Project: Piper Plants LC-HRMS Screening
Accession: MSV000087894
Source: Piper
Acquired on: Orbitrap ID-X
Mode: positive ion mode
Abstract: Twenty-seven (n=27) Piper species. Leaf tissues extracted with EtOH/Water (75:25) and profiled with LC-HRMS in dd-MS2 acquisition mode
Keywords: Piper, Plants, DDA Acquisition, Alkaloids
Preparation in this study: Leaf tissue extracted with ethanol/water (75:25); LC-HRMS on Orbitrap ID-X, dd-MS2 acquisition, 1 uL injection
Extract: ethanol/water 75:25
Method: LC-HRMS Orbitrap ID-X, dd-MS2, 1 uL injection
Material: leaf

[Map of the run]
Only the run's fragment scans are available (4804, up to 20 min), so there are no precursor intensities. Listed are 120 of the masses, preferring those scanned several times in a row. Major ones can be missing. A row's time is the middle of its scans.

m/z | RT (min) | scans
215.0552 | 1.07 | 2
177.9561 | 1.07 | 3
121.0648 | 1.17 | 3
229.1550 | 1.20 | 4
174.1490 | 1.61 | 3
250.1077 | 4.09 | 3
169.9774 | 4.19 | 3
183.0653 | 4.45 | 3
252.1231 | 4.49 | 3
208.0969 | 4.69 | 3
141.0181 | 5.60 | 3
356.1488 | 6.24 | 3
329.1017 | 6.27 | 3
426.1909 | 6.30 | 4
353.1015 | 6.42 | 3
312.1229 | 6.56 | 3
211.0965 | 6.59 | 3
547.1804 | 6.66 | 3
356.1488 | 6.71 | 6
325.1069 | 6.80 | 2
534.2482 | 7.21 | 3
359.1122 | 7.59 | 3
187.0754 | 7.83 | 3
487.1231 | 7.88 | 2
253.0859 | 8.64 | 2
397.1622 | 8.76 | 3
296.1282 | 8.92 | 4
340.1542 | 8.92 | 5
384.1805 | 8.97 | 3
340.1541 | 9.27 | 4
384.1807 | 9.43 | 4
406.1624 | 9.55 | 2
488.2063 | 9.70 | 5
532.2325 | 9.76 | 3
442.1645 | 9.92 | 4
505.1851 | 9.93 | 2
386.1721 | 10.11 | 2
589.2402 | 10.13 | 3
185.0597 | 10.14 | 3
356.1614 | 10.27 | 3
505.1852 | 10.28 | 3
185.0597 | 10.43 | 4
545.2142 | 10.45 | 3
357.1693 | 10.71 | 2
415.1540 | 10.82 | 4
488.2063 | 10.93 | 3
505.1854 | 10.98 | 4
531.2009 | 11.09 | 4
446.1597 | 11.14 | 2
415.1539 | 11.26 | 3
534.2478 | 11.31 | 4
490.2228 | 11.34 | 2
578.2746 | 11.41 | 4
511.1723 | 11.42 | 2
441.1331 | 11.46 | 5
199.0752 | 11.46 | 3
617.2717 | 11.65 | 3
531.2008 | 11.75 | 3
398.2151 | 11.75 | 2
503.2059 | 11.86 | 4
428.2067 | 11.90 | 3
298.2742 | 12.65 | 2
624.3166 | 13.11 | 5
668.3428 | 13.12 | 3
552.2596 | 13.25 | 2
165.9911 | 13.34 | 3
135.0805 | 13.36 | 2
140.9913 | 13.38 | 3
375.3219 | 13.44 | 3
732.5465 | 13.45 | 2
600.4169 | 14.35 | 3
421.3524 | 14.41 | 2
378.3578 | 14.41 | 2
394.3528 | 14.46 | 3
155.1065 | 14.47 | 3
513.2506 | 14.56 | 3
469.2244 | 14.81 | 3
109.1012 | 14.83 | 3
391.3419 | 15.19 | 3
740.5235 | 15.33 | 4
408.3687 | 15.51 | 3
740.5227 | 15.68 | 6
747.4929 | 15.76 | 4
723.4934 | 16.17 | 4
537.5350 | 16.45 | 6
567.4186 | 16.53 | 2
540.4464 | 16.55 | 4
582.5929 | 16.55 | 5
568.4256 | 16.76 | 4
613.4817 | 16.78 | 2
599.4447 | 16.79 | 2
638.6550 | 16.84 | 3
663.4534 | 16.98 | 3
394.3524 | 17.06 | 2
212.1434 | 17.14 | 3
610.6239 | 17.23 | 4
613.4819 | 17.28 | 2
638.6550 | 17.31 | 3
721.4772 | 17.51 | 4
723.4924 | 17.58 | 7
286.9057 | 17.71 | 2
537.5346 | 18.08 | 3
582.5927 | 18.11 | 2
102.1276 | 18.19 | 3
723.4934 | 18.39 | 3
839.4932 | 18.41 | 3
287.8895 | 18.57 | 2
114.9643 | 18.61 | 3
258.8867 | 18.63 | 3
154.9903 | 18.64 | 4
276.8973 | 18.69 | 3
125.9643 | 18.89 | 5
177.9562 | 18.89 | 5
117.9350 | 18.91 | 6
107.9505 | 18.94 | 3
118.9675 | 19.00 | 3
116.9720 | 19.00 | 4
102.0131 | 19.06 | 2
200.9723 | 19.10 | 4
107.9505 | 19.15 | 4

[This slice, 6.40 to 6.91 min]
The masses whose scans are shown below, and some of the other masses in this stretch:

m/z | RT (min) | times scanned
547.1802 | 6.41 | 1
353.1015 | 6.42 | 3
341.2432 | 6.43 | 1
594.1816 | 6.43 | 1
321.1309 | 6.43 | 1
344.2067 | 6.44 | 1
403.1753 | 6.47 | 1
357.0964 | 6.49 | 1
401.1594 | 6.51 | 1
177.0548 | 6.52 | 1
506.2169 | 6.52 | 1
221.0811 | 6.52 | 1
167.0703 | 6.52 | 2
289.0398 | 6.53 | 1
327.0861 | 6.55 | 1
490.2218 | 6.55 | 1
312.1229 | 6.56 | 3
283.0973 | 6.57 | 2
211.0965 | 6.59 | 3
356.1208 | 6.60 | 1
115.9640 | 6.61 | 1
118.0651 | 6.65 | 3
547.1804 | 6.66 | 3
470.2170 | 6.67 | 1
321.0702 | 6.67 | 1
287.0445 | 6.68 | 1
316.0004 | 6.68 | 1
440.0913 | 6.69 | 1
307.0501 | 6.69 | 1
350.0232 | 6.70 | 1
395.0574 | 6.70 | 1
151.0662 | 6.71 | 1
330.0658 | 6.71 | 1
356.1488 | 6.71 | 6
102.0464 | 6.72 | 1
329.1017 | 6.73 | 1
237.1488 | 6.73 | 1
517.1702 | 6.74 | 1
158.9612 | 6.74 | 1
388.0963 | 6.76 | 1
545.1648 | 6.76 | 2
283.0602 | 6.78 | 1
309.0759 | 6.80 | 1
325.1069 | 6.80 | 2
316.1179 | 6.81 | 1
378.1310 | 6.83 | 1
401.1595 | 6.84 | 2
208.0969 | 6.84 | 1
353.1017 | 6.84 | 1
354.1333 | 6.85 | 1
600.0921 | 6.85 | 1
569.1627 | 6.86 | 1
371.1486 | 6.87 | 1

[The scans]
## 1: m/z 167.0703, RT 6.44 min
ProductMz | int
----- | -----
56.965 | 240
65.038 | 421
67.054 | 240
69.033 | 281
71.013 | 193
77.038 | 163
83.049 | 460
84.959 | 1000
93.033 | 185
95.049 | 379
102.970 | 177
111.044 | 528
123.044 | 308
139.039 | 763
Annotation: C9H11O3+; most likely C9H10O3 as [M+H]+. No structure assigned. (p = 0.91).
Peak assignments:
- 139.039 = C7H7O3+ (C2H4 lost)
- 123.044 = C7H7O2+ (C2H4O lost)
- 111.044 = C6H7O2+ (C3H4O lost)
- 95.049 = C6H7O+ (C3H4O2 lost)
- 93.033 = C6H5O+ (C3H6O2 lost)
- 83.049 = C5H7O+ (C4H4O2 lost)
- 77.038 = C6H5+ (C3H6O3 lost)
- 71.013 = C3H3O2+ (C6H8O lost)
- 69.033 = C4H5O+ (C5H6O2 lost)
- 67.054 = C5H7+
- 65.038 = C5H5+

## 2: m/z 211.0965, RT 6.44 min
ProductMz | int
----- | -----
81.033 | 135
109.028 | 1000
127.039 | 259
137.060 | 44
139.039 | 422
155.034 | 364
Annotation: C11H15O4+; most likely C11H14O4 as [M+H]+. No structure assigned. (p = 0.76).
Peak assignments:
- 155.034 = C7H7O4+ (C4H8 lost)
- 139.039 = C7H7O3+ (C4H8O lost)
- 137.060 = C8H9O2+ (C3H6O2 lost)
- 127.039 = C6H7O3+ (C5H8O lost)
- 109.028 = C6H5O2+
- 81.033 = C5H5O+

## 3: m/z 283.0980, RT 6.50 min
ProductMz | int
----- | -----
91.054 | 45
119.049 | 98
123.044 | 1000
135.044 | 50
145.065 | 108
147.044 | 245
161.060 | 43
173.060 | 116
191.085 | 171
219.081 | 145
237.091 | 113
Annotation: Losses from the precursor: CH2O2 to 237.091, CH2O2 + H2O to 219.081. Low-mass fragments fit 123.044 C7H7O2+.

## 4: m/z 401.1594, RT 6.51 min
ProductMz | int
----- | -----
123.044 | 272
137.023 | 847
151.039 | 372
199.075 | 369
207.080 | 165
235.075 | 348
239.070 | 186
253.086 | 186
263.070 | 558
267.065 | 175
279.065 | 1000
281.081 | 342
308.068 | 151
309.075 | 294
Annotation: Tentative composition C22H25O7+. (p = 0.63).
Peak assignments:
- 281.081 = C17H13O4+
- 267.065 = C16H11O4+
- 253.086 = C16H13O3+
- 239.070 = C15H11O3+
- 235.075 = C16H11O2+
- 207.080 = C15H11O+
- 199.075 = C13H11O2+
- 151.039 = C8H7O3+
- 137.023 = C7H5O3+
- 123.044 = C7H7O2+

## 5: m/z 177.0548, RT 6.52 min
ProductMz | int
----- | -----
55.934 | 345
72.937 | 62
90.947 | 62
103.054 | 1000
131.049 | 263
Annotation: Composition C10H9O3+; not identified further. (p = 1.00).
Peak assignments:
- 131.049 = C9H7O+ (CH2O2 lost)
- 103.054 = C8H7+ (C2H2O3 lost)

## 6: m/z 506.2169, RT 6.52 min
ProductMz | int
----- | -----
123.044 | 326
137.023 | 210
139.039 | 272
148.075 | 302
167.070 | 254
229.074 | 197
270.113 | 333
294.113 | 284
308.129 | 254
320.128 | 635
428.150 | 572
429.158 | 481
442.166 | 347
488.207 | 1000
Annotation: Low-mass fragments fit 167.070 C9H11O3+, 139.039 C7H7O3+, 123.044 C7H7O2+. Tentative formulas, best first: C24H37NNaO7S+, score 0.14.

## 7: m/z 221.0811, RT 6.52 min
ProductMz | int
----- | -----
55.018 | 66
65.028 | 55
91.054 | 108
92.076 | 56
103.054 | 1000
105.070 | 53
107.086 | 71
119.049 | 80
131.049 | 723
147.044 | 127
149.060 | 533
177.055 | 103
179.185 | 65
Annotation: Composition C12H13O4+; not identified further. (p = 0.99).
Peak assignments:
- 177.055 = C10H9O3+ (C2H4O lost)
- 149.060 = C9H9O2+ (C3H4O2 lost)
- 147.044 = C9H7O2+ (C3H6O2 lost)
- 131.049 = C9H7O+ (C3H6O3 lost)
- 119.049 = C8H7O+
- 107.086 = C8H11+
- 105.070 = C8H9+
- 103.054 = C8H7+
- 91.054 = C7H7+
- 55.018 = C3H3O+

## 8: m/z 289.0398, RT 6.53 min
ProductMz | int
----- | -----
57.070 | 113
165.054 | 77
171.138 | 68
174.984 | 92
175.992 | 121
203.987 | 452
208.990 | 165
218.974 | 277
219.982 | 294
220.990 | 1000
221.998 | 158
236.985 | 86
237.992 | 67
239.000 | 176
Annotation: Low-mass fragments fit 57.070 C4H9+.

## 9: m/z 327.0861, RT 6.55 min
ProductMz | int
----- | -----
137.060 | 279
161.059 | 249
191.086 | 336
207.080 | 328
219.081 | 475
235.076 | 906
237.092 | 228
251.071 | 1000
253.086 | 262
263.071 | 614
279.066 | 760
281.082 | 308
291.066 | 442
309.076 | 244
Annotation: Composition C18H15O6+; not identified further.

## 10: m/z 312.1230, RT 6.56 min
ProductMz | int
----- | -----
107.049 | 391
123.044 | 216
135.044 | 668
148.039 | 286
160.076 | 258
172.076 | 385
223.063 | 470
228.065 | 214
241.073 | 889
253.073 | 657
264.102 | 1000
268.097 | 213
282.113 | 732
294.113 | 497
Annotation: C18H18NO4+; most likely C18H17NO4 as [M+H]+. No structure assigned. (p = 0.95).
Peak assignments:
- 294.113 = C18H16NO3+ (H2O lost)
- 268.097 = C16H14NO3+ (C2H4O lost)
- 264.102 = C17H14NO2+ (CH4O2 lost)
- 253.073 = C15H11NO3+•
- 241.073 = C14H11NO3+•
- 228.065 = C13H10NO3+ (C5H8O lost)
- 223.063 = C14H9NO2+•
- 172.076 = C11H10NO+
- 160.076 = C10H10NO+
- 148.039 = C8H6NO2+
- 135.044 = C8H7O2+
- 123.044 = C7H7O2+
- 107.049 = C7H7O+

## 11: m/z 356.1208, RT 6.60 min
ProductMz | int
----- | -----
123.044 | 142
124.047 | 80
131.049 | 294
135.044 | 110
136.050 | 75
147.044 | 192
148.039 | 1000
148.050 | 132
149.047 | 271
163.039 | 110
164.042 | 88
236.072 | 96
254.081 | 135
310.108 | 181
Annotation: Composition C20H19O6+; not identified further. The selected precursor is its M+1 isotope peak.

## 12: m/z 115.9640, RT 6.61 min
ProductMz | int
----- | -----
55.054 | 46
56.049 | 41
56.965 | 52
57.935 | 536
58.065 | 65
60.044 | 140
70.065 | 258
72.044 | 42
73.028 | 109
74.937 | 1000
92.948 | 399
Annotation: Probably not a sample metabolite as such: nickel adduct ion, NiC2H4NO+. (p = 0.86)

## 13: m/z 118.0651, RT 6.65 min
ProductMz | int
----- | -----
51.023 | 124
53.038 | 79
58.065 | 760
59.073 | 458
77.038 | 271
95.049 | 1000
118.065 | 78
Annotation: Composition C8H8N+; not identified further. Much of the strong signal is not assigned to this ion.

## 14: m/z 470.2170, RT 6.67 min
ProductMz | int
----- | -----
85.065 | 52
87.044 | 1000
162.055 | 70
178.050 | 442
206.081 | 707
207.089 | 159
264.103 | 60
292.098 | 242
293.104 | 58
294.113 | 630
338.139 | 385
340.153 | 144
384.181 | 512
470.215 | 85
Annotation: Tentative composition C26H32NO7+. (p = 0.64).
Peak assignments:
- 470.215 = precursor
- 340.153 = C20H22NO4+
- 207.089 = C11H13NO3+•
- 206.081 = C11H12NO3+
- 178.050 = C9H8NO3+
- 162.055 = C9H8NO2+
- 87.044 = C4H7O2+
- 85.065 = C5H9O+
Structure candidates for C26H31NO7 [M+H]+, most likely first:
- CCOc1cc(C2C(C(=O)OCC3CCCO3)=C(C)NC3=C2C(=O)CCC3)ccc1OC(C)=O 17%
- other 83%

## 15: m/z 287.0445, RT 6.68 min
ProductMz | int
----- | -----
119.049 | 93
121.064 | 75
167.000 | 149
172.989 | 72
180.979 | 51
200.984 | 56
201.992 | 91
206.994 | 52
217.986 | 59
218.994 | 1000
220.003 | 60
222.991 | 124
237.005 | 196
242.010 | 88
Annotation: Probably not a sample metabolite as such: iron adduct ion, FeC10H17NO5+. (p = 0.77)

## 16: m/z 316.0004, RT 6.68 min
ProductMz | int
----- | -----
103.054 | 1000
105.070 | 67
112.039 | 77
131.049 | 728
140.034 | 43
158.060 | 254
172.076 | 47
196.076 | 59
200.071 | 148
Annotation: Low-mass fragments fit 112.039 C5H6NO2+, 105.070 C8H9+, 103.054 C8H7+. Tentative formulas, best first: C12H15BrNO2S+, score 0.09.

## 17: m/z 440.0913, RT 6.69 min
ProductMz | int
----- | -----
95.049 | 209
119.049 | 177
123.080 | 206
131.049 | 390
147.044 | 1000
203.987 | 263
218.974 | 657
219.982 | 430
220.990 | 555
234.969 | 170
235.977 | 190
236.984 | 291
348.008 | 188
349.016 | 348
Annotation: Probably not a sample metabolite as such: calcium adduct ion, CaC17H24N2O7S+. (p = 0.63)

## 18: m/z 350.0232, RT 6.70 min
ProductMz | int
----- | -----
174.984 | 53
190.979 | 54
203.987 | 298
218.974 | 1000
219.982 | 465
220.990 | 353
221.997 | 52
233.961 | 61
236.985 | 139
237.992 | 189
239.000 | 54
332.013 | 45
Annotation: Likely inorganic or metal-containing ion. (p = 0.80)

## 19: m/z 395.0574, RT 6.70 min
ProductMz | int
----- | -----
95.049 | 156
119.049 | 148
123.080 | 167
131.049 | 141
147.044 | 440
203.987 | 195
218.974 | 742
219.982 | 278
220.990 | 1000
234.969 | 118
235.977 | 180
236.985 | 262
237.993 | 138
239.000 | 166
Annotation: Low-mass fragments fit 123.080 C8H11O+, 95.049 C6H7O+. Tentative formulas, best first: C16H16ClN4O4S+, score 0.21; C15H16NaO11+, score 0.12.

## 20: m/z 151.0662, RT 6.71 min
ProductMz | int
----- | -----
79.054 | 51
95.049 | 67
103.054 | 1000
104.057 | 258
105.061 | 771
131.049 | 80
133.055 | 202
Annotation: Losses from the precursor: H2O to 133.055, CH2O2 to 105.061.

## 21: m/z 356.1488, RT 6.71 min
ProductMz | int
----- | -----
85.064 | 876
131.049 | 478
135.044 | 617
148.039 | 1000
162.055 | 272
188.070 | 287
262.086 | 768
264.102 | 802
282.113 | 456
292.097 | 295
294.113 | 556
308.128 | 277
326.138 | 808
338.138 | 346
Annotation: Tentative composition C20H22NO5+. (p = 0.84).
Peak assignments:
- 338.138 = C20H20NO4+ (H2O lost)
- 326.138 = C19H20NO4+ (CH2O lost)
- 308.128 = C19H18NO3+ (CH4O2 lost)
- 294.113 = C18H16NO3+ (C2H6O2 lost)
- 292.097 = C18H14NO3+
- 282.113 = C17H16NO3+ (C3H6O2 lost)
- 264.102 = C17H14NO2+ (C3H8O3 lost)
- 262.086 = C17H12NO2+
- 188.070 = C11H10NO2+
- 162.055 = C9H8NO2+
- 148.039 = C8H6NO2+
- 135.044 = C8H7O2+
- 131.049 = C9H7O+
- 85.064 = C5H9O+

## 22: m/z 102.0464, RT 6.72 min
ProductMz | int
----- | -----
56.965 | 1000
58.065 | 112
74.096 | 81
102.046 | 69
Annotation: No confident match or formula.

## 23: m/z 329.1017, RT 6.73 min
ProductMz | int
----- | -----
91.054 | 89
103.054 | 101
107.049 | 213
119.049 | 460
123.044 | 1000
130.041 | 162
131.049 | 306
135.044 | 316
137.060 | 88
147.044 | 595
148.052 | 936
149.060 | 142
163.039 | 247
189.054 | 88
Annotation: Composition C18H17O6+; not identified further. (p = 1.00).
Peak assignments:
- 189.054 = C11H9O3+
- 163.039 = C9H7O3+
- 149.060 = C9H9O2+
- 148.052 = C9H8O2+•
- 147.044 = C9H7O2+
- 137.060 = C8H9O2+
- 135.044 = C8H7O2+
- 131.049 = C9H7O+
- 130.041 = C9H6O+•
- 123.044 = C7H7O2+
- 119.049 = C8H7O+
- 107.049 = C7H7O+
- 103.054 = C8H7+
- 91.054 = C7H7+

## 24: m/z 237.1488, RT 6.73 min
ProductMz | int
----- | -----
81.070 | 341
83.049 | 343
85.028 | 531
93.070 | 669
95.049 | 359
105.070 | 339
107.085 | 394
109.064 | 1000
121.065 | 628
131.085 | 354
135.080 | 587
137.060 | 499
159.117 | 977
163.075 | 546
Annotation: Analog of Jasmonic acid (CCC=CCC1C(=O)CCC1CC(=O)O); mass difference +26.0157, +C2H2. That gives C14H20O3 ([M+H]+). The link is tentative.
Peak assignments:
- 163.075 = C10H11O2+ (C4H10O lost)
- 159.117 = C12H15+ (C2H6O3 lost)
- 137.060 = C8H9O2+
- 135.080 = C9H11O+
- 131.085 = C10H11+
- 121.065 = C8H9O+
- 109.064 = C7H9O+
- 107.085 = C8H11+
- 105.070 = C8H9+
- 95.049 = C6H7O+
- 93.070 = C7H9+
- 83.049 = C5H7O+
- 81.070 = C6H9+

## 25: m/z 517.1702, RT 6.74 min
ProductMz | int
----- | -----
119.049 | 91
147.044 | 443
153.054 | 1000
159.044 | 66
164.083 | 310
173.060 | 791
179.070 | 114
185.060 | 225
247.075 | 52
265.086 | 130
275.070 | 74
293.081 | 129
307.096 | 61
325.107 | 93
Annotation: Tentative composition C26H29O11+. (p = 0.76).
Peak assignments:
- 325.107 = C19H17O5+
- 307.096 = C19H15O4+
- 275.070 = C18H11O3+
- 265.086 = C17H13O3+
- 247.075 = C17H11O2+
- 185.060 = C12H9O2+
- 179.070 = C10H11O3+
- 173.060 = C11H9O2+
- 164.083 = C10H12O2+•
- 159.044 = C10H7O2+
- 153.054 = C8H9O3+
- 147.044 = C9H7O2+
- 119.049 = C8H7O+

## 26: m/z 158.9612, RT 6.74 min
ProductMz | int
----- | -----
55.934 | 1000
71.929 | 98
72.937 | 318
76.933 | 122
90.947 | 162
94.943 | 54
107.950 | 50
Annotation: Likely inorganic or metal-containing ion. (p = 0.80)

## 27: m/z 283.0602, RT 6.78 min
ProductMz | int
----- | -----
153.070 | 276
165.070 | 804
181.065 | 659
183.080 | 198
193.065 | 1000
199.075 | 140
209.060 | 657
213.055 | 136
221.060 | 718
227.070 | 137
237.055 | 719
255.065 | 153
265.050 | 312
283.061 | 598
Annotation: C16H11O5+; most likely C16H10O5 as [M+H]+. No structure assigned. (p = 0.76).
Peak assignments:
- 283.061 = precursor
- 265.050 = C16H9O4+ (H2O lost)
- 255.065 = C15H11O4+ (CO lost)
- 237.055 = C15H9O3+ (CH2O2 lost)
- 227.070 = C14H11O3+ (C2O2 lost)
- 221.060 = C15H9O2+ (CH2O3 lost)
- 213.055 = C13H9O3+ (C3H2O2 lost)
- 209.060 = C14H9O2+ (C2H2O3 lost)
- 199.075 = C13H11O2+ (C3O3 lost)
- 193.065 = C14H9O+ (C2H2O4 lost)
- 183.080 = C13H11O+ (C3O4 lost)
- 181.065 = C13H9O+
- 165.070 = C13H9+
- 153.070 = C12H9+

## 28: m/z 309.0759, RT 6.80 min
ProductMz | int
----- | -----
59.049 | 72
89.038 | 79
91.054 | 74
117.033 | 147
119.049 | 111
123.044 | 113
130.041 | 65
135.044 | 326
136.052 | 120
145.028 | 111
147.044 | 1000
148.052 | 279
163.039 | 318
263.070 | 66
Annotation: Composition C18H13O5+; not identified further. May be an in-source fragment. (p = 1.00).
Peak assignments:
- 263.070 = C17H11O3+ (CH2O2 lost)
- 163.039 = C9H7O3+
- 148.052 = C9H8O2+•
- 147.044 = C9H7O2+
- 145.028 = C9H5O2+
- 136.052 = C8H8O2+•
- 135.044 = C8H7O2+
- 123.044 = C7H7O2+
- 119.049 = C8H7O+
- 117.033 = C8H5O+
- 91.054 = C7H7+
- 89.038 = C7H5+

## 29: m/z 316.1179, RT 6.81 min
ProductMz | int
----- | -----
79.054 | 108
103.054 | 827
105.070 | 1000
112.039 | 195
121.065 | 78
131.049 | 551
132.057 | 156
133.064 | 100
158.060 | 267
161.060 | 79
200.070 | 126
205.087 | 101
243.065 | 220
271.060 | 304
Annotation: C17H18NO5+; most likely C17H17NO5 as [M+H]+. No structure assigned. (p = 0.87).
Peak assignments:
- 271.060 = C15H11O5+ (C2H7N lost)
- 243.065 = C14H11O4+ (C3H7NO lost)
- 200.070 = C12H10NO2+
- 161.060 = C10H9O2+
- 158.060 = C10H8NO+
- 133.064 = C9H9O+
- 132.057 = C9H8O+•
- 131.049 = C9H7O+
- 121.065 = C8H9O+
- 112.039 = C5H6NO2+
- 105.070 = C8H9+
- 103.054 = C8H7+
- 79.054 = C6H7+

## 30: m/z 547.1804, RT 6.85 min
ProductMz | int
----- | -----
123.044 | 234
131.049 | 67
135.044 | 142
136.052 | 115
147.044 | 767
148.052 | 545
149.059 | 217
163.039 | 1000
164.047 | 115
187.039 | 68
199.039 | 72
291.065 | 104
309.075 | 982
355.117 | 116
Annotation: Composition C27H31O12+; not identified further. (p = 0.93).
Peak assignments:
- 355.117 = C20H19O6+
- 309.075 = C18H13O5+
- 291.065 = C18H11O4+
- 199.039 = C12H7O3+
- 187.039 = C11H7O3+
- 164.047 = C9H8O3+•
- 163.039 = C9H7O3+
- 149.059 = C9H9O2+
- 148.052 = C9H8O2+•
- 147.044 = C9H7O2+
- 136.052 = C8H8O2+•
- 135.044 = C8H7O2+
- 131.049 = C9H7O+
- 123.044 = C7H7O2+

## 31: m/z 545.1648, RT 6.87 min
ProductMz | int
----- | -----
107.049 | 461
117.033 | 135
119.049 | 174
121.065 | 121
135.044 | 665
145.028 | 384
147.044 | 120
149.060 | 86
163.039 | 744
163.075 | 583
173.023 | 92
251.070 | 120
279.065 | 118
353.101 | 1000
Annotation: C27H29O12+; most likely C27H28O12 as [M+H]+. No structure assigned. (p = 0.86). Class: Organooxygen compounds.
Peak assignments:
- 353.101 = C20H17O6+
- 279.065 = C17H11O4+
- 251.070 = C16H11O3+
- 163.075 = C10H11O2+
- 163.039 = C9H7O3+
- 149.060 = C9H9O2+
- 147.044 = C9H7O2+
- 145.028 = C9H5O2+
- 135.044 = C8H7O2+
- 121.065 = C8H9O+
- 119.049 = C8H7O+
- 117.033 = C8H5O+
- 107.049 = C7H7O+

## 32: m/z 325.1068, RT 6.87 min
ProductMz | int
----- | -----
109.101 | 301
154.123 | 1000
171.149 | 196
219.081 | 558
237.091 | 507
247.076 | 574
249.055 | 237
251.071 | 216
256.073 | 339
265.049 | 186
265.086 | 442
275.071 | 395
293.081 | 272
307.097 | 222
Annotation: Composition C19H17O5+; not identified further. (p = 0.99).
Peak assignments:
- 293.081 = C18H13O4+ (CH4O lost)
- 265.086 = C17H13O3+ (C2H4O2 lost)
- 265.049 = C16H9O4+ (C3H8O lost)
- 256.073 = C15H12O4+•
- 247.076 = C17H11O2+ (C2H6O3 lost)
- 237.091 = C16H13O2+ (C3H4O3 lost)
- 219.081 = C16H11O+

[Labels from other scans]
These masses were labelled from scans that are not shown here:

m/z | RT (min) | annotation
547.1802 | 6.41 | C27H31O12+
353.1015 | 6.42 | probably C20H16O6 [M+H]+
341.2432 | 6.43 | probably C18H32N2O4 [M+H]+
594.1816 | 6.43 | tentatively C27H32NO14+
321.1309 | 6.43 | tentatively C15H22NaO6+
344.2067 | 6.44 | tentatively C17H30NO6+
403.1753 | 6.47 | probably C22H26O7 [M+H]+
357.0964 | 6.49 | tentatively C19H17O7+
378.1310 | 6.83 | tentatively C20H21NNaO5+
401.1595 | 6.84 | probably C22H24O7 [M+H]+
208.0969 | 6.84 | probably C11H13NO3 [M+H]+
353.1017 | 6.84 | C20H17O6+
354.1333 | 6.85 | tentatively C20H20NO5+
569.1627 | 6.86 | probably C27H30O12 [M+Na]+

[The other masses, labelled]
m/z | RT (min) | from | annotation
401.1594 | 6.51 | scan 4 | tentatively C22H25O7+
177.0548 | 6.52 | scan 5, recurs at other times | C10H9O3+ (perhaps background, or a peak's tail)
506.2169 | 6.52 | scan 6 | unassigned
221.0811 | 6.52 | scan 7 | C12H13O4+
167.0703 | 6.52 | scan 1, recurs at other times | probably C9H10O3 [M+H]+ (perhaps background, or a peak's tail)
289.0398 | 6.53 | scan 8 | unassigned
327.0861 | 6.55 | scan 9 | probably C18H15O6+
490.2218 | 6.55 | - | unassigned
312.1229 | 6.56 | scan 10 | probably C18H17NO4 [M+H]+
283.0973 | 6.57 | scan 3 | unassigned
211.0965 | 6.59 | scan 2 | probably C11H14O4 [M+H]+
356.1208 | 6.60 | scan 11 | perhaps an isotope peak of C20H19O6+
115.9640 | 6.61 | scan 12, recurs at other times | probably a nickel adduct ion (perhaps background, or a peak's tail)
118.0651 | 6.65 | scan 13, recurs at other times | probably C8H8N+ (the spectrum may be mixed) (perhaps background, or a peak's tail)
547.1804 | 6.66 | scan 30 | C27H31O12+
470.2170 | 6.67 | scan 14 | tentatively C26H32NO7+
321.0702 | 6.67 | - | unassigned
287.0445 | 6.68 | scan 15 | probably an iron adduct ion
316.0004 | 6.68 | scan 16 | unassigned
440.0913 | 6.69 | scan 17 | probably a calcium adduct ion
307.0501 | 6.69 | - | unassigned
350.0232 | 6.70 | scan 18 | probably an inorganic or metal-containing ion
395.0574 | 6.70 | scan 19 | unassigned
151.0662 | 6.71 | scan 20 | unassigned
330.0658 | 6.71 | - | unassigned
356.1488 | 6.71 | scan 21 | tentatively C20H22NO5+
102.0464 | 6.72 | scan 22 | unassigned
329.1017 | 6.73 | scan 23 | C18H17O6+
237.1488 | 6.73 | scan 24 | probably C14H20O3 [M+H]+
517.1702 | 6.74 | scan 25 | tentatively C26H29O11+
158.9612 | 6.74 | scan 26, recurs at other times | probably an inorganic or metal-containing ion (perhaps background, or a peak's tail)
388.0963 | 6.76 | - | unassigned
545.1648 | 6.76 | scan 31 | probably C27H28O12 [M+H]+
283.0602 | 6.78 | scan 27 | probably C16H10O5 [M+H]+
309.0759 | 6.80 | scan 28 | C18H13O5+
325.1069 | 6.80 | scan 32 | C19H17O5+
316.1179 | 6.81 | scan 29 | probably C17H17NO5 [M+H]+
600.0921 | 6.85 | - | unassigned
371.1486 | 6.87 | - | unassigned